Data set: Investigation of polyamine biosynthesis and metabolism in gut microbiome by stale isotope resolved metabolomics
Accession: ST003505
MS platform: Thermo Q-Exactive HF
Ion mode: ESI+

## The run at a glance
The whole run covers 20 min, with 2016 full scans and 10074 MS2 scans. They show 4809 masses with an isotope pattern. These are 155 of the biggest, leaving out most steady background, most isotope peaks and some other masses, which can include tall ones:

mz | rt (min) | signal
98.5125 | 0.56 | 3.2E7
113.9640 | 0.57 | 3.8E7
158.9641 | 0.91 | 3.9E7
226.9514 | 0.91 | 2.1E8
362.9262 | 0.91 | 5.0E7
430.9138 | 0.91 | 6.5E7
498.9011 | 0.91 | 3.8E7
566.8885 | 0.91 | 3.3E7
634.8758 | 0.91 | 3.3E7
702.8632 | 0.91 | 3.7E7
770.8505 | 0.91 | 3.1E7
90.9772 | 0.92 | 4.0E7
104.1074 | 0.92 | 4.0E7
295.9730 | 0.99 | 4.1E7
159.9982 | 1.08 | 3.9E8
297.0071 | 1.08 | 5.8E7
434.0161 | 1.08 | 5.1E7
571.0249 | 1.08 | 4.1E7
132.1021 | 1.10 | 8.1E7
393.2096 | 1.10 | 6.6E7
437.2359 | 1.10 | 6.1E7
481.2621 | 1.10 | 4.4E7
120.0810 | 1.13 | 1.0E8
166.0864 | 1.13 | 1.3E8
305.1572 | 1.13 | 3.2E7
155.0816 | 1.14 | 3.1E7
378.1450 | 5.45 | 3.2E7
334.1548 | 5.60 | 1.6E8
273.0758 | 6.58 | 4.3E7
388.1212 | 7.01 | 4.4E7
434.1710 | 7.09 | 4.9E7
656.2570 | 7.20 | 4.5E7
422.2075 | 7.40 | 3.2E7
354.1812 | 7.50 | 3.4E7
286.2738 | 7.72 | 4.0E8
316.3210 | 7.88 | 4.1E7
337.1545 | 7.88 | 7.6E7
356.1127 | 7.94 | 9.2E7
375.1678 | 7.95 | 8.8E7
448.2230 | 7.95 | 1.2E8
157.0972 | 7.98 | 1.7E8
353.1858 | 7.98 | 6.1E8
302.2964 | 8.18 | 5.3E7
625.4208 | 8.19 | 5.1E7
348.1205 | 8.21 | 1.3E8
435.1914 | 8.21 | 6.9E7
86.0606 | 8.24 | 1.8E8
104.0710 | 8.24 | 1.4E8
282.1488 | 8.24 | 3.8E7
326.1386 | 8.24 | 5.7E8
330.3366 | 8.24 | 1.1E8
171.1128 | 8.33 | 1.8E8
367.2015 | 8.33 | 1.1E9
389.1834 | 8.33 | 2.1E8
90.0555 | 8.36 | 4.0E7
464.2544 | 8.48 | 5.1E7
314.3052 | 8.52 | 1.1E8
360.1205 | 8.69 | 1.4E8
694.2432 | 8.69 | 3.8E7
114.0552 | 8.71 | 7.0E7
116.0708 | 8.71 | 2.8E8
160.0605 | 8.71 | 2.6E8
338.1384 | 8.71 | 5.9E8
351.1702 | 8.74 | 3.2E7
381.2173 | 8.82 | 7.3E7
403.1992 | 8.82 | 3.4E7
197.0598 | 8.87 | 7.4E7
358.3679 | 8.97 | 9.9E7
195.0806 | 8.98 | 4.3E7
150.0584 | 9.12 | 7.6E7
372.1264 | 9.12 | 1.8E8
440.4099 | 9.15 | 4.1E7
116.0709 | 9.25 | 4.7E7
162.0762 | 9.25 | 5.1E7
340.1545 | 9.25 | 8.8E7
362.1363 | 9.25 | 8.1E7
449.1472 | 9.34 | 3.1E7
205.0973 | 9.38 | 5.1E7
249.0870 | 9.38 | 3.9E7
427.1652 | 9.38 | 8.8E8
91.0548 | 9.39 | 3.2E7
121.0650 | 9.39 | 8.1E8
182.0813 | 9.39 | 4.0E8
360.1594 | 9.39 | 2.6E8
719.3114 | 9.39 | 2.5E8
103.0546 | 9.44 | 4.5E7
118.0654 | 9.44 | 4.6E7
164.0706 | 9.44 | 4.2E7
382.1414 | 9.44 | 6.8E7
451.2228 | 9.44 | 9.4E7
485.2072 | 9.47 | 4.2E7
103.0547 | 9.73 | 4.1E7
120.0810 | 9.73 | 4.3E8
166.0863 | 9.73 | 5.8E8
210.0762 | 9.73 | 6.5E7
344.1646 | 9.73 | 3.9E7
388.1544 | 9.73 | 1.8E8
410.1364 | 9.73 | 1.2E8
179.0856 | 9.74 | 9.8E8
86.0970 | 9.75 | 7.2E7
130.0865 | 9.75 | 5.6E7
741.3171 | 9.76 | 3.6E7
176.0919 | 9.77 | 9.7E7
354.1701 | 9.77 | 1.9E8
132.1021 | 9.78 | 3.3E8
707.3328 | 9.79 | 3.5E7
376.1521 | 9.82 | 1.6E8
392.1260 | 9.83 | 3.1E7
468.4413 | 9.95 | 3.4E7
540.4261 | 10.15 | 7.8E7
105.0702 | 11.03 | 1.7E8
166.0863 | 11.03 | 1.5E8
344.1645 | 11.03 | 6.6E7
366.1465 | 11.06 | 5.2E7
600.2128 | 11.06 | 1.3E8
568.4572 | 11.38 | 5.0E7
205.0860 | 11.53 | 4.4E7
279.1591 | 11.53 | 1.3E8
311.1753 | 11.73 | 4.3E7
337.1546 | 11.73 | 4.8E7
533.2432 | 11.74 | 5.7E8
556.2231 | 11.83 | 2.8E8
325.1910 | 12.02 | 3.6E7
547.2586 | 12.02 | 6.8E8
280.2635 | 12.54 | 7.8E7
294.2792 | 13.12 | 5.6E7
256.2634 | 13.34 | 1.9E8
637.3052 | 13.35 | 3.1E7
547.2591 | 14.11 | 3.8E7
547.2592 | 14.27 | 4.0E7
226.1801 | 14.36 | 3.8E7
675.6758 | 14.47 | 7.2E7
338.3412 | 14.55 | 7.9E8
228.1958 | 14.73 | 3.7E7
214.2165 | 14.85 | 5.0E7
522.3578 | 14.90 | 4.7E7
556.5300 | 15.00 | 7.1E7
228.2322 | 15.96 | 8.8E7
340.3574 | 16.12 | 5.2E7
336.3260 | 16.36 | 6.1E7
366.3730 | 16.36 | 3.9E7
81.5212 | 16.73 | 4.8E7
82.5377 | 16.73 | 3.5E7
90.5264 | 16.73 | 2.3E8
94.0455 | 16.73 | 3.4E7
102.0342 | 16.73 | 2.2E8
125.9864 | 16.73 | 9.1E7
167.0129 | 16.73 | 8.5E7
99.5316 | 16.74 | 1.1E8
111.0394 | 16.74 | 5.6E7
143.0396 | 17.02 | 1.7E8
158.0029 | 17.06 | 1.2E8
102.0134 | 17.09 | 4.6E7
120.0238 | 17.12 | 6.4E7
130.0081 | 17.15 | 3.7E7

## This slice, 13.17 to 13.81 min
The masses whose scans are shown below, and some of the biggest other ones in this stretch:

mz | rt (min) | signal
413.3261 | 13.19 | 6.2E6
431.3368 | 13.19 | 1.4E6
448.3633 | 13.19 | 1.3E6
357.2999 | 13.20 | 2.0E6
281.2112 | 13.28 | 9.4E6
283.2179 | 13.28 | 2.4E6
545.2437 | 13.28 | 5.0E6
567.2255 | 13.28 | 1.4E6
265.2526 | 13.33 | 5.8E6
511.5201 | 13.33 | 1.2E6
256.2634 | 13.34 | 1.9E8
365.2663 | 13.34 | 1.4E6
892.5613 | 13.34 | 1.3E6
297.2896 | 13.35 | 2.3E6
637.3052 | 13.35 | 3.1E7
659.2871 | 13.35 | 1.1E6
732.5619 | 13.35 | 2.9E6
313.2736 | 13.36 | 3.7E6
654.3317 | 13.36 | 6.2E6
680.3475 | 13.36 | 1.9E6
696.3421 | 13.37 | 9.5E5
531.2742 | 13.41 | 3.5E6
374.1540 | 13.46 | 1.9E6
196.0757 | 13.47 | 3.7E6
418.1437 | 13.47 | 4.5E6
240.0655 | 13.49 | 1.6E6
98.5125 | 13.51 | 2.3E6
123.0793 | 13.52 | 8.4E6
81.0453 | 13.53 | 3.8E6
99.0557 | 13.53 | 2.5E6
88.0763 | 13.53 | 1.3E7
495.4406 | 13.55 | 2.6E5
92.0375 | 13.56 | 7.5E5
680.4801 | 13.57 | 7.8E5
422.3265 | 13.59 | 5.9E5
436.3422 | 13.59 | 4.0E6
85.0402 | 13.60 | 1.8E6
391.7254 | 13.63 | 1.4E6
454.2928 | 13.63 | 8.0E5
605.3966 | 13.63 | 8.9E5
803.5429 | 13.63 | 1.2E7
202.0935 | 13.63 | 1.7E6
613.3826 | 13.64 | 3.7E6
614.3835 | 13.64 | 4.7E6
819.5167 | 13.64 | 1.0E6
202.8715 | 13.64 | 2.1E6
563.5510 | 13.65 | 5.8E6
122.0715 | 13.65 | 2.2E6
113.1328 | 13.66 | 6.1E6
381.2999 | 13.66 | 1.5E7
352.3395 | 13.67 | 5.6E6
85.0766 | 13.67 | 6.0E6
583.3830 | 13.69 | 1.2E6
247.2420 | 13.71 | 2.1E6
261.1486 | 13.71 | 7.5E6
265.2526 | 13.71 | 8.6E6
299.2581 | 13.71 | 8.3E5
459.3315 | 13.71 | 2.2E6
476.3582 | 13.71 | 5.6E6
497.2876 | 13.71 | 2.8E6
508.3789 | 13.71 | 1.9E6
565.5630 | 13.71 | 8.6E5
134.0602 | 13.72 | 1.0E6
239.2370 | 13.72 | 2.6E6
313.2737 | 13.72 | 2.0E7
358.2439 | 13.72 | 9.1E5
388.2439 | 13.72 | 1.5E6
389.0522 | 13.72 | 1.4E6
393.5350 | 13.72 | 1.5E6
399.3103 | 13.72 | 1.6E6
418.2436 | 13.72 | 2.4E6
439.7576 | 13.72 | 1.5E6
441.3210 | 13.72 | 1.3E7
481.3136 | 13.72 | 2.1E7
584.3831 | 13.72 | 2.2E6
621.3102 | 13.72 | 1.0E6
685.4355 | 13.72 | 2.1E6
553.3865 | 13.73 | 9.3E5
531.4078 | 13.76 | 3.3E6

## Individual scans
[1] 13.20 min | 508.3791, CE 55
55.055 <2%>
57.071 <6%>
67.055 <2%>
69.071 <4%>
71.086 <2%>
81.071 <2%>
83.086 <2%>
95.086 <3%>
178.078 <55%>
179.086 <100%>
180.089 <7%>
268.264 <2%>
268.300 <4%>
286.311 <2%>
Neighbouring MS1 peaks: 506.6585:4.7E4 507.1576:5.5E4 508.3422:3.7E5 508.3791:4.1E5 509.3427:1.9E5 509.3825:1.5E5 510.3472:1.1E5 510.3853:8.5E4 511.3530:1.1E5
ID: Tentative composition C33H50NO3+.
Fragment ions: 57.071: C4H9+ | 178.078: C14H10+• | 179.086: C14H11+

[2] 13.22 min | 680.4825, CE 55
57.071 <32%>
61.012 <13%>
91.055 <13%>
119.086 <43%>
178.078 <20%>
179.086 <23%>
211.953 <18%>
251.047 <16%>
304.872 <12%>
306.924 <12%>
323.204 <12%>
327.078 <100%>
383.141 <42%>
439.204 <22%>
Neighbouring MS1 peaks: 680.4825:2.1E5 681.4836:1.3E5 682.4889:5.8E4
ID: Tentative composition C42H67NO4P+. This scan alone may not settle the call.

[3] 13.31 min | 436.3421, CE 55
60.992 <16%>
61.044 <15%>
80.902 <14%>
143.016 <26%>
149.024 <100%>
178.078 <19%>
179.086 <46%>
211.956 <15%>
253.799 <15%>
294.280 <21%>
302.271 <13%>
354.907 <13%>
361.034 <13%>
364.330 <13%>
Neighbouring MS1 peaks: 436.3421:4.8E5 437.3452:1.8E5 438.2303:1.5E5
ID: Tentative composition C26H46NO4+. Class: Benzene and substituted derivatives.
Fragment ions: 60.992: CHO3+ | 149.024: C8H5O3+ | 178.078: C14H10+• | 179.086: C14H11+ | 294.280: C19H36NO+ | 302.271: C17H36NO3+

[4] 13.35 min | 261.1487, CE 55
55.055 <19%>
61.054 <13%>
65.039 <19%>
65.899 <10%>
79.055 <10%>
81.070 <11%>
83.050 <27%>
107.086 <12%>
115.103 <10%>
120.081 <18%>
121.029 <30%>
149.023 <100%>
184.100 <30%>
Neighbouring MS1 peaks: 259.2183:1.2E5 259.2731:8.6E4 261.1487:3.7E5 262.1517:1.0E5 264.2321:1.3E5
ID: Small ions: 121.029 C7H5O2+, 107.086 C8H11+, 83.050 C5H7O+, 81.070 C6H9+, 79.055 C6H7+, 65.039 C5H5+.

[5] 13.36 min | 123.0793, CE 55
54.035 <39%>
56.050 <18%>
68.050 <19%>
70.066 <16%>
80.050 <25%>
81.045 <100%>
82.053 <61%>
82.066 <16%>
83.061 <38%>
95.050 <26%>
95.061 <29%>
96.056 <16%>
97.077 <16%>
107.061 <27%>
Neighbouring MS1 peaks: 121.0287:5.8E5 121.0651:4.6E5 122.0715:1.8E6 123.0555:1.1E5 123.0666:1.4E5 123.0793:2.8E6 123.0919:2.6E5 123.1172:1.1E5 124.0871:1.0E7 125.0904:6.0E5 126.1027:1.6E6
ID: Small ions: 107.061 C6H7N2+, 96.056 C4H6N3+, 95.061 C5H7N2+, 95.050 C6H7O+, 83.061 C4H7N2+, 82.066 C5H8N+, 81.045 C4H5N2+, 80.050 C5H6N+, 70.066 C4H8N+, 68.050 C4H6N+. Possible markers: 70.066 (proline immonium).

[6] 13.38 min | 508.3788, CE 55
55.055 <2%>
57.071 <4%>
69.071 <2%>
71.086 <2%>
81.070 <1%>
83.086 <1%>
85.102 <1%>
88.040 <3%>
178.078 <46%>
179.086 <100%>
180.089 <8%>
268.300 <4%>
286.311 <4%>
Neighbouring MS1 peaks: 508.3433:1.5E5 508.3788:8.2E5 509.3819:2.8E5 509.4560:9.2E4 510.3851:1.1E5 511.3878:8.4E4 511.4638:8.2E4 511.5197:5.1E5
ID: Tentative composition C33H50NO3+.
Fragment ions: 57.071: C4H9+ | 178.078: C14H10+• | 179.086: C14H11+

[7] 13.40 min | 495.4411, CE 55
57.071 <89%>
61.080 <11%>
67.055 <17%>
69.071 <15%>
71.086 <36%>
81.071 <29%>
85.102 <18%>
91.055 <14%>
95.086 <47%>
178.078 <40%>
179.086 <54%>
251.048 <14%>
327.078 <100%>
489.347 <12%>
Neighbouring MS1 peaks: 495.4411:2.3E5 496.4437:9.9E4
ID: Small ions: 95.086 C7H11+, 91.055 C7H7+, 85.102 C6H13+, 81.071 C6H9+, 71.086 C5H11+, 69.071 C5H9+, 67.055 C5H7+, 57.071 C4H9+.

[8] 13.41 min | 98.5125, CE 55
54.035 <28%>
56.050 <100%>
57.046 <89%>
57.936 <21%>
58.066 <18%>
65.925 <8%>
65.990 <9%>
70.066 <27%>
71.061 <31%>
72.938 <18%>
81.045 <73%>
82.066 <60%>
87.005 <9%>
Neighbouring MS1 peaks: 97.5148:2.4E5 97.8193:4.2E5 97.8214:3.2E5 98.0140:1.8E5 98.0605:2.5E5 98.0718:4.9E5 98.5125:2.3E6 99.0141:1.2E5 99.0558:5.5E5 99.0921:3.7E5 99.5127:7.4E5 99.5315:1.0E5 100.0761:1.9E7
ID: No annotation. The spectrum may be mixed.

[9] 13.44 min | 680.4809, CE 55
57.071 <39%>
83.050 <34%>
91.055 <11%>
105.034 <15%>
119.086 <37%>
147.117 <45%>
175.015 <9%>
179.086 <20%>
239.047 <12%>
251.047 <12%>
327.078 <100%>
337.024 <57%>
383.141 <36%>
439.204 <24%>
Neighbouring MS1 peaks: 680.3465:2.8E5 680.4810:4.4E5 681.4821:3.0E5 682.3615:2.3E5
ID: C42H67NO4P+; most likely C42H63O4P as [M+NH4]+. No structure assigned. Class: Organic phosphoric acids and derivatives. This scan alone may not settle the call.
Fragment ions: 57.071: C4H9+ | 83.050: C5H7O+ | 91.055: C7H7+ | 105.034: C7H5O+ | 119.086: C9H11+ | 147.117: C11H15+ | 175.015: C6H8O4P+ | 179.086: C14H11+ | 251.047: C12H12O4P+ | 383.141: C22H24O4P+
Possible structures for C42H63O4P [M+NH4]+ (probability): Tris(2,4-di-tert-butylphenyl)phosphate, CC(C)(C)c1ccc(OP(=O)(Oc2ccc(C(C)(C)C)cc2C(C)(C)C)Oc2ccc(C(C)(C)C)cc2C(C)(C)C)c(C(C)(C)C)c1 (18%) | tris[2-(2,4,4-trimethylpentan-2-yl)phenyl] phosphate, CC(C)(C)CC(C)(C)c1ccccc1OP(=O)(Oc1ccccc1C(C)(C)CC(C)(C)C)Oc1ccccc1C(C)(C)CC(C)(C)C (3%) | something else (79%)

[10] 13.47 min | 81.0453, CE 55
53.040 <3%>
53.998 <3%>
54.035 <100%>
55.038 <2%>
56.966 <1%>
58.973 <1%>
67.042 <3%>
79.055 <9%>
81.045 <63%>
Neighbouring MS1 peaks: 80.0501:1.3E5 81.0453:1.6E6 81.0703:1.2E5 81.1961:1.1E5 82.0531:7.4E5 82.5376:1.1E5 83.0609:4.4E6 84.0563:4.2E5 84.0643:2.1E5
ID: Mass differences fit HCN to 54.035.

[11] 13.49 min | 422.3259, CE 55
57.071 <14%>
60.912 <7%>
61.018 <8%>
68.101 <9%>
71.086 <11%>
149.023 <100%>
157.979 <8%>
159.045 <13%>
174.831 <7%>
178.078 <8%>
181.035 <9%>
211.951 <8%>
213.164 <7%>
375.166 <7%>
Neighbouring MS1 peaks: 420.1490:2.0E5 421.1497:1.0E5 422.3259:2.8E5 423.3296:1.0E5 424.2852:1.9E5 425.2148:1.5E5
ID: Tentative composition C25H44NO4+.
Fragment ions: 57.071: C4H9+ | 71.086: C5H11+ | 149.023: C8H5O3+ | 159.045: C10H7O2+

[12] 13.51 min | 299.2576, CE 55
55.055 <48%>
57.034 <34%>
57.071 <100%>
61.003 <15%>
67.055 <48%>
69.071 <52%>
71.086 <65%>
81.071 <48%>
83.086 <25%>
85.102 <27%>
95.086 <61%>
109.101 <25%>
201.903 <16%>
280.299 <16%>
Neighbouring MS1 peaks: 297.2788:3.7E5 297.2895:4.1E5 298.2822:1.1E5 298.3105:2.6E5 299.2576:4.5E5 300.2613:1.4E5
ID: Tentatively the lipid MG 15:0 (C18H36O4, [M+H-H2O]+).
Fragment ions: 55.055: C4H7+ | 57.034: C3H5O+ | 57.071: C4H9+ | 67.055: C5H7+ | 69.071: C5H9+ | 71.086: C5H11+ | 81.071: C6H9+ | 83.086: C6H11+ | 85.102: C6H13+ | 95.086: C7H11+ | 109.101: C8H13+

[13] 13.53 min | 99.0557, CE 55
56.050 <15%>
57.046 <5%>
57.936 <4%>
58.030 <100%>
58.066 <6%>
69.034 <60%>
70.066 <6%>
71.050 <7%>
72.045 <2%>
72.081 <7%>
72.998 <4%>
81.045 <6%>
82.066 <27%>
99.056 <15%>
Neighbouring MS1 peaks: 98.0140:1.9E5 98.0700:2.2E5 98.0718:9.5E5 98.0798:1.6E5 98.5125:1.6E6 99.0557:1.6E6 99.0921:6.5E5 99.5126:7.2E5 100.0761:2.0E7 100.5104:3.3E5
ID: Tentative composition C4H7N2O+. The spectrum may be mixed.
Fragment ions: 56.050: C3H6N+ (loss of HNCO) | 57.046: C2H5N2+ (loss of C2H2O) | 58.030: C2H4NO+ (loss of C2H3N) | 81.045: C4H5N2+ (loss of H2O) | 99.056: precursor

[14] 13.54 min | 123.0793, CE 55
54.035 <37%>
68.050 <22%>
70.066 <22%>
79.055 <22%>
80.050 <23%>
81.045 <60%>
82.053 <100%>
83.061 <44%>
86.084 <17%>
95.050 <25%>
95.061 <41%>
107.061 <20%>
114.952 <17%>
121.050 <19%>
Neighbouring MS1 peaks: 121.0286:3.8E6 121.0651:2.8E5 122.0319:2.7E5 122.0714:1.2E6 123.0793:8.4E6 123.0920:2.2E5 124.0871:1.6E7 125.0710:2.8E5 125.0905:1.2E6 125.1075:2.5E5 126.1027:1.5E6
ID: Small ions: 107.061 C6H7N2+, 95.061 C5H7N2+, 95.050 C6H7O+, 83.061 C4H7N2+, 81.045 C4H5N2+, 80.050 C5H6N+, 79.055 C6H7+, 70.066 C4H8N+, 68.050 C4H6N+. Possible markers: 70.066 (proline immonium).

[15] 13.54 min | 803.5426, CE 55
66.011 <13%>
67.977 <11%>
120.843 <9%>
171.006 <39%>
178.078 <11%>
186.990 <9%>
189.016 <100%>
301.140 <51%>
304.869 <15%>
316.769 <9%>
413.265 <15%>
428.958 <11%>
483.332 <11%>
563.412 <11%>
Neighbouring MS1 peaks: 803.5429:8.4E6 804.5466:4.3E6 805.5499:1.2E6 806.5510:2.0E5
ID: Tentative composition C48H76NaO8+.
Fragment ions: 66.011: C4H2O+• | 178.078: C14H10+• | 189.016: C8H6NaO4+ | 483.332: C25H48NaO7+ | 563.412: C37H55O4+

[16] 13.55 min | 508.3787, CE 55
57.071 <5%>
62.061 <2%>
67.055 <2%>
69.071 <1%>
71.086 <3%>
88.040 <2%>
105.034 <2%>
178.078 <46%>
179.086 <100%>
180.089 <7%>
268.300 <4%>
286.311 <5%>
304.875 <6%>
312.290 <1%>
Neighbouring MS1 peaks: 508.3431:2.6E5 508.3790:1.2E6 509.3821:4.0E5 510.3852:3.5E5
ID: Tentative composition C33H50NO3+.
Fragment ions: 57.071: C4H9+ | 178.078: C14H10+• | 179.086: C14H11+ | 286.311: C18H40NO+

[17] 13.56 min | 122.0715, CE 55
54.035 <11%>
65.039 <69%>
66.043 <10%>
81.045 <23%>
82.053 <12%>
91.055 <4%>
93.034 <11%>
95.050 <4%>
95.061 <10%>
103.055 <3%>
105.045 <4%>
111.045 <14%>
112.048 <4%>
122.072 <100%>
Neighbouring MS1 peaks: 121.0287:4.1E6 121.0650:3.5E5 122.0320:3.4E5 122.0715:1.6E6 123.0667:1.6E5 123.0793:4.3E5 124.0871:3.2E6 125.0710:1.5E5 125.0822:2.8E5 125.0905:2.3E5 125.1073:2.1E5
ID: Tentative composition C6H8N3+.
Fragment ions: 54.035: C3H4N+ (loss of C3H4N2) | 65.039: C5H5+ (loss of CH3N3) | 81.045: C4H5N2+ (loss of C2H3N) | 95.061: C5H7N2+ (loss of HCN) | 105.045: C6H5N2+ (loss of NH3) | 122.072: precursor

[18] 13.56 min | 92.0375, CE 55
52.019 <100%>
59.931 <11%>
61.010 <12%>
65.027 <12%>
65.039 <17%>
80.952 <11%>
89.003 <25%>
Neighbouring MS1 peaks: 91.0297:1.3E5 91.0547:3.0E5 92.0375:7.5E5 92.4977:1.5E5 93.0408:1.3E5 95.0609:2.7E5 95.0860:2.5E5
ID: Mass differences fit HCN to 65.027.

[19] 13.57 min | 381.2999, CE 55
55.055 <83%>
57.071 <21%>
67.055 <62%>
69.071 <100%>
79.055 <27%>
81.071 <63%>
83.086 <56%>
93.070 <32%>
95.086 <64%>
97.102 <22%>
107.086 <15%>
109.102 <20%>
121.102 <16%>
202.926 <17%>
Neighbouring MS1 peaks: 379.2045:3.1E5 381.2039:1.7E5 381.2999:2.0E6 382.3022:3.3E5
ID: Tentative composition C23H41O4+.
Fragment ions: 55.055: C4H7+ | 57.071: C4H9+ | 67.055: C5H7+ | 69.071: C5H9+ | 79.055: C6H7+ | 81.071: C6H9+ | 83.086: C6H11+ | 93.070: C7H9+ | 95.086: C7H11+ | 97.102: C7H13+ | 107.086: C8H11+ | 109.102: C8H13+ | 121.102: C9H13+

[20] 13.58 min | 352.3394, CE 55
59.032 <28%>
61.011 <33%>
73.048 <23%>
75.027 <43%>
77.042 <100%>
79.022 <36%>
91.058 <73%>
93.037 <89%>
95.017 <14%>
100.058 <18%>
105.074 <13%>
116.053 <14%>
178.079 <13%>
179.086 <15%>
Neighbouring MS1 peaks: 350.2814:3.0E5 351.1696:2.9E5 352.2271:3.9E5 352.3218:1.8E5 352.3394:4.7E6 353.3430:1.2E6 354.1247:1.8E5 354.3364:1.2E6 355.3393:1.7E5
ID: Unassigned.

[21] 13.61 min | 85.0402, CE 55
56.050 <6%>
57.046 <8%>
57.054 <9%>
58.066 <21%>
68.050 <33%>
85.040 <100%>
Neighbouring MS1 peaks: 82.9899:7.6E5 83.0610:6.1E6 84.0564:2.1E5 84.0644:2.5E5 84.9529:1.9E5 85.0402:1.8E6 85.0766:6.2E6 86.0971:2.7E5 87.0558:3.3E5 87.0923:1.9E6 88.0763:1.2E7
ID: Unknown. The spectrum may be mixed.

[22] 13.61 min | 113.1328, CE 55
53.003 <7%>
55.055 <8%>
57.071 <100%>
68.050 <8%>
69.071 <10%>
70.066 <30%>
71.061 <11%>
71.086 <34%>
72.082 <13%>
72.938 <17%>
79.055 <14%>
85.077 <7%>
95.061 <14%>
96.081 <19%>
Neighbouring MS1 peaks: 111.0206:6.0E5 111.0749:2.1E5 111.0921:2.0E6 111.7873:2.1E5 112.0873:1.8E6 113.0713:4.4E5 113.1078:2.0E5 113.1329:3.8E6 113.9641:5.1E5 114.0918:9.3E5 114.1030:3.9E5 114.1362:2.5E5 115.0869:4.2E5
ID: The ion at 57.071 would be the monomer if this is a proton-bound dimer. Mass differences fit C3H6 to 71.086, C4H8 to 57.071. Small ions: 71.086 C5H11+, 69.071 C5H9+.

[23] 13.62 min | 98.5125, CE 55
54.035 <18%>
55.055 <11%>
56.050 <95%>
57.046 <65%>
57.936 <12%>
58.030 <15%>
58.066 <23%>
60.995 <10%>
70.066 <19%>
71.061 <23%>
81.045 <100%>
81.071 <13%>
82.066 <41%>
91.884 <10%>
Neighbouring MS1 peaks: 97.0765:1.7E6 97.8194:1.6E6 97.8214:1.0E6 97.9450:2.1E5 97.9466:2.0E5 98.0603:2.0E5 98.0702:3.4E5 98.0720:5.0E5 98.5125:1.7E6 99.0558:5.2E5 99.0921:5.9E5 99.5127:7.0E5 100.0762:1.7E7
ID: No confident match or formula. The spectrum may be mixed.

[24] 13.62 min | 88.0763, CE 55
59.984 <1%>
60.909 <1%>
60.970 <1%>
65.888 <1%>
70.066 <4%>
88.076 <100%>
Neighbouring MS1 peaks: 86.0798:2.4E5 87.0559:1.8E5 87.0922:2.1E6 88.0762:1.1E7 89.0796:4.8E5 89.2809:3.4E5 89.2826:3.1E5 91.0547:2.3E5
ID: Mass differences fit H2O to 70.066. Small ions: 70.066 C4H8N+. Possible markers: 70.066 (proline immonium).

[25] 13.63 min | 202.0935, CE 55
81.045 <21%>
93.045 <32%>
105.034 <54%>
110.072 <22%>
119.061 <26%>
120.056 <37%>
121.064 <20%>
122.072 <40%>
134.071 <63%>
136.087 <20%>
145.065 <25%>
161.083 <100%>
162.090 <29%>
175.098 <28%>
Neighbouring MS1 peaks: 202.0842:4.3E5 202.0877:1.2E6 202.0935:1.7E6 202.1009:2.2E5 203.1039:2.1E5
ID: Small ions: 122.072 C6H8N3+, 119.061 C7H7N2+, 110.072 C5H8N3+. Possible markers: 110.072 (histidine immonium). The spectrum may be mixed.

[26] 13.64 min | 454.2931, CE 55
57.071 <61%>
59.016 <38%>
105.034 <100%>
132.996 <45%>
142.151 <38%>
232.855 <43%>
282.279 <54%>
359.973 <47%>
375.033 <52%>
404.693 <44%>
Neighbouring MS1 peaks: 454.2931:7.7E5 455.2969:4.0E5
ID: Tentative composition C21H45NO7P+. Much of the strong signal is not assigned to this ion.

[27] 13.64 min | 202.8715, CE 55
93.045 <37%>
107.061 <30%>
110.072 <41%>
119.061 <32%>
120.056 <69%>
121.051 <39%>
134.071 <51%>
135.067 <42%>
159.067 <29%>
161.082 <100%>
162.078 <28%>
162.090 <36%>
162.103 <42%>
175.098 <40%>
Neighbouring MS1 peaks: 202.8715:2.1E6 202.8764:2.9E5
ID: No confident match or formula.

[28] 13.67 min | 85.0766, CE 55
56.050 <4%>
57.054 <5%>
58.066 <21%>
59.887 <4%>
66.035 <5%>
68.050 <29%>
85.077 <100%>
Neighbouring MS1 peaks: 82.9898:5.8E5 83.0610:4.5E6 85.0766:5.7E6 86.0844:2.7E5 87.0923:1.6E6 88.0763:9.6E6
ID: C4H9N2+; most likely C4H8N2 as [M+H]+. No structure assigned.
Fragment ions: 56.050: C3H6N+ (loss of CH3N) | 58.066: C3H8N+ (loss of HCN) | 68.050: C4H6N+ (loss of NH3) | 85.077: precursor

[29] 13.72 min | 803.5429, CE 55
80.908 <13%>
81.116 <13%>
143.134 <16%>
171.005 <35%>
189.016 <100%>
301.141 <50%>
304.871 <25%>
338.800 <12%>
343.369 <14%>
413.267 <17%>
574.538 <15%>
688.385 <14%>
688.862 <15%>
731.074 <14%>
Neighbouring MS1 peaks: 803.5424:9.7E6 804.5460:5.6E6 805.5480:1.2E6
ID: Tentative composition C48H76NaO8+.

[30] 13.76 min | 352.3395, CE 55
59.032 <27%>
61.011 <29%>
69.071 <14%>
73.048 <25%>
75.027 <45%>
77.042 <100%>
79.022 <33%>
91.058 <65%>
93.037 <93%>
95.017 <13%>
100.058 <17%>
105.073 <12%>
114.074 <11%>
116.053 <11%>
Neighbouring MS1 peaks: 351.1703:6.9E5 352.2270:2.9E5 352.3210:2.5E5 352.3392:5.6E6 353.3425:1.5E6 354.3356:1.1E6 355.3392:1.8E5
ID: Small ions: 69.071 C5H9+.

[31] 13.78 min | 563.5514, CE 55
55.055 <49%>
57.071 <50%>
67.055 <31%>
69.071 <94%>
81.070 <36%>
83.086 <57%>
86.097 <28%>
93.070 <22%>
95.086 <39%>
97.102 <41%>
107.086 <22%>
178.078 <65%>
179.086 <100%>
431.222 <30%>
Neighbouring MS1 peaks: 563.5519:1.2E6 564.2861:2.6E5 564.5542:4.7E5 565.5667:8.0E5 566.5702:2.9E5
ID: The ion is C36H71N2O2+. This scan alone may not settle the call.
Fragment ions: 55.055: C4H7+ | 57.071: C4H9+ | 67.055: C5H7+ | 69.071: C5H9+ | 81.070: C6H9+ | 83.086: C6H11+ | 86.097: C5H12N+ | 93.070: C7H9+ | 95.086: C7H11+ | 97.102: C7H13+ | 107.086: C8H11+

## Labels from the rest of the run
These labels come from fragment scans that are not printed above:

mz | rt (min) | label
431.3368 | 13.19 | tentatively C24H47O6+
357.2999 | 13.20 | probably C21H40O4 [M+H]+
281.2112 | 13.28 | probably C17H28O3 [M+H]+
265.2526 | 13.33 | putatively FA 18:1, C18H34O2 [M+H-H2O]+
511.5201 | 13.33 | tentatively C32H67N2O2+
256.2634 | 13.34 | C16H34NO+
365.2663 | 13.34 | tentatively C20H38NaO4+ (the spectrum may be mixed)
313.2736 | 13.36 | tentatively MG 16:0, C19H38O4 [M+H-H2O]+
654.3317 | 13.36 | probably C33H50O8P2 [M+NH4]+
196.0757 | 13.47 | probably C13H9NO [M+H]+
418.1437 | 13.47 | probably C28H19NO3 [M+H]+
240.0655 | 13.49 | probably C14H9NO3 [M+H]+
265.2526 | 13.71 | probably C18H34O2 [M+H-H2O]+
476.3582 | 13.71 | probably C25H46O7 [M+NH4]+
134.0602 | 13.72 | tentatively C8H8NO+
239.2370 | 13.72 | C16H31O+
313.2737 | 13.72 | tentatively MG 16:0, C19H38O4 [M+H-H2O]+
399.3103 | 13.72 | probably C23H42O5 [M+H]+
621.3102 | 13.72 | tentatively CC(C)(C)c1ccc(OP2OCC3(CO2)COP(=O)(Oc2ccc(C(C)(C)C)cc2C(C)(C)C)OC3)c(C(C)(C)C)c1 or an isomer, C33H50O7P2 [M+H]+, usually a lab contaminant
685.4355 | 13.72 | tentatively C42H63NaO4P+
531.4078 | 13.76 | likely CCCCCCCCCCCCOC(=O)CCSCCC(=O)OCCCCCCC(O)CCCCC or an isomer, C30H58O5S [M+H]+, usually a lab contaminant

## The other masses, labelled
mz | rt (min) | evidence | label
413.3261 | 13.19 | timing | probably [M+H-H2O]+ of the molecule that gives 431.3368 (tentatively C24H46O6)
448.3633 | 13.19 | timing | probably [M+NH4]+ of the molecule that gives 431.3368 (tentatively C24H46O6)
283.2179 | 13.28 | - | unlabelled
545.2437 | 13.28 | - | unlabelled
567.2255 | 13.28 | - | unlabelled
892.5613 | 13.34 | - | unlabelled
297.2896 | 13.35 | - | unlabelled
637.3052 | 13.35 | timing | probably [M+H]+ of the molecule that gives 654.3317 (C33H50O8P2)
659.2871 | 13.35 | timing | probably [M+Na]+ of the molecule that gives 654.3317 (C33H50O8P2)
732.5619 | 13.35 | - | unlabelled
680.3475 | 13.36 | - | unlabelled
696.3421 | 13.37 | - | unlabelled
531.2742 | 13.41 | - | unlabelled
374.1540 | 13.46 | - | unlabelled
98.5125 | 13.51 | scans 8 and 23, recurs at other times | unlabelled (perhaps background, or a peak's tail)
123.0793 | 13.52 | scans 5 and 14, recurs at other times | unlabelled (perhaps background, or a peak's tail)
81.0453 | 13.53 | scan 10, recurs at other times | unlabelled (perhaps background, or a peak's tail)
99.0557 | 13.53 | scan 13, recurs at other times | tentatively C4H7N2O+ (the spectrum may be mixed) (perhaps background, or a peak's tail)
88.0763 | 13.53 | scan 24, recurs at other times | unlabelled (perhaps background, or a peak's tail)
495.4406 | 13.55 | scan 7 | unlabelled
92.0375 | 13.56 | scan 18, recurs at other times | unlabelled (perhaps background, or a peak's tail)
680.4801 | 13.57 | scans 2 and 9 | probably C42H63O4P [M+NH4]+
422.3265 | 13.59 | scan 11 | tentatively C25H44NO4+
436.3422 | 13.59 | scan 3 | tentatively C26H46NO4+
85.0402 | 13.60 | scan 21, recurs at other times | unlabelled (perhaps background, or a peak's tail)
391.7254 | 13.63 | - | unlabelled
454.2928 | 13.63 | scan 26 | tentatively C21H45NO7P+ (the spectrum may be mixed)
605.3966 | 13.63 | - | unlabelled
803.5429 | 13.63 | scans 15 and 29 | tentatively C48H76NaO8+
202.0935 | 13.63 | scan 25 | unlabelled
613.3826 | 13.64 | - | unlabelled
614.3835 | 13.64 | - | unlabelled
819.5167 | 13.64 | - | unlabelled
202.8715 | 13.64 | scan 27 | unlabelled
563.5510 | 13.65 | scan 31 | probably C36H71N2O2+
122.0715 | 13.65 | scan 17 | tentatively C6H8N3+
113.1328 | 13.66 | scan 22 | unlabelled
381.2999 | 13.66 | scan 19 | tentatively C23H41O4+
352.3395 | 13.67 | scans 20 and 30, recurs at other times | unlabelled (perhaps background, or a peak's tail)
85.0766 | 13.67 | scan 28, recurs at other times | probably C4H8N2 [M+H]+ (perhaps background, or a peak's tail)
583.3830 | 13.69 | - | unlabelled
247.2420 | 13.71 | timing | probably [M+H-2H2O]+ of the molecule that gives 265.2526 (C18H34O2)
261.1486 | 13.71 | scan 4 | unlabelled
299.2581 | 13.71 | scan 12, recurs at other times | tentatively MG 15:0, C18H36O4 [M+H-H2O]+ (perhaps background, or a peak's tail)
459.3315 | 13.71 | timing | probably [M+H]+ of the molecule that gives 476.3582 (C25H46O7)
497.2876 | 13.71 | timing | probably [M+K]+ of the molecule that gives 476.3582 (C25H46O7)
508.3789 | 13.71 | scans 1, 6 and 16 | tentatively C33H50NO3+
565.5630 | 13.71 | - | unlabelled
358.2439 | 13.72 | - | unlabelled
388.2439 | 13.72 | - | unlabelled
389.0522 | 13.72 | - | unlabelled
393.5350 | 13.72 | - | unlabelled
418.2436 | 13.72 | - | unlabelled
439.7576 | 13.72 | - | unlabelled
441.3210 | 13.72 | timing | probably [M+H-H2O]+ of the molecule that gives 476.3582 (C25H46O7)
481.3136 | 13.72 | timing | probably [M+Na]+ of the molecule that gives 476.3582 (C25H46O7)
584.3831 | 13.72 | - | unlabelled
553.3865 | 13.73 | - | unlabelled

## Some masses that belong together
- At 13.19 min, 3 masses probably come from one molecule, C24H46O6: 431.3368 [M+H]+, 448.3633 [M+NH4]+ and 413.3261 [M+H-H2O]+.
- At 13.36 min, 3 masses probably come from one molecule, C33H50O8P2: 654.3317 [M+NH4]+, 637.3052 [M+H]+ and 659.2871 [M+Na]+.
- At 13.71 min, 5 masses probably come from one molecule, C25H46O7: 476.3582 [M+NH4]+, 459.3315 [M+H]+, 481.3136 [M+Na]+, 497.2876 [M+K]+ and 441.3210 [M+H-H2O]+.
- At 13.71 min, 2 masses probably come from one molecule, C18H34O2: 265.2526 [M+H-H2O]+ and 247.2420 [M+H-2H2O]+.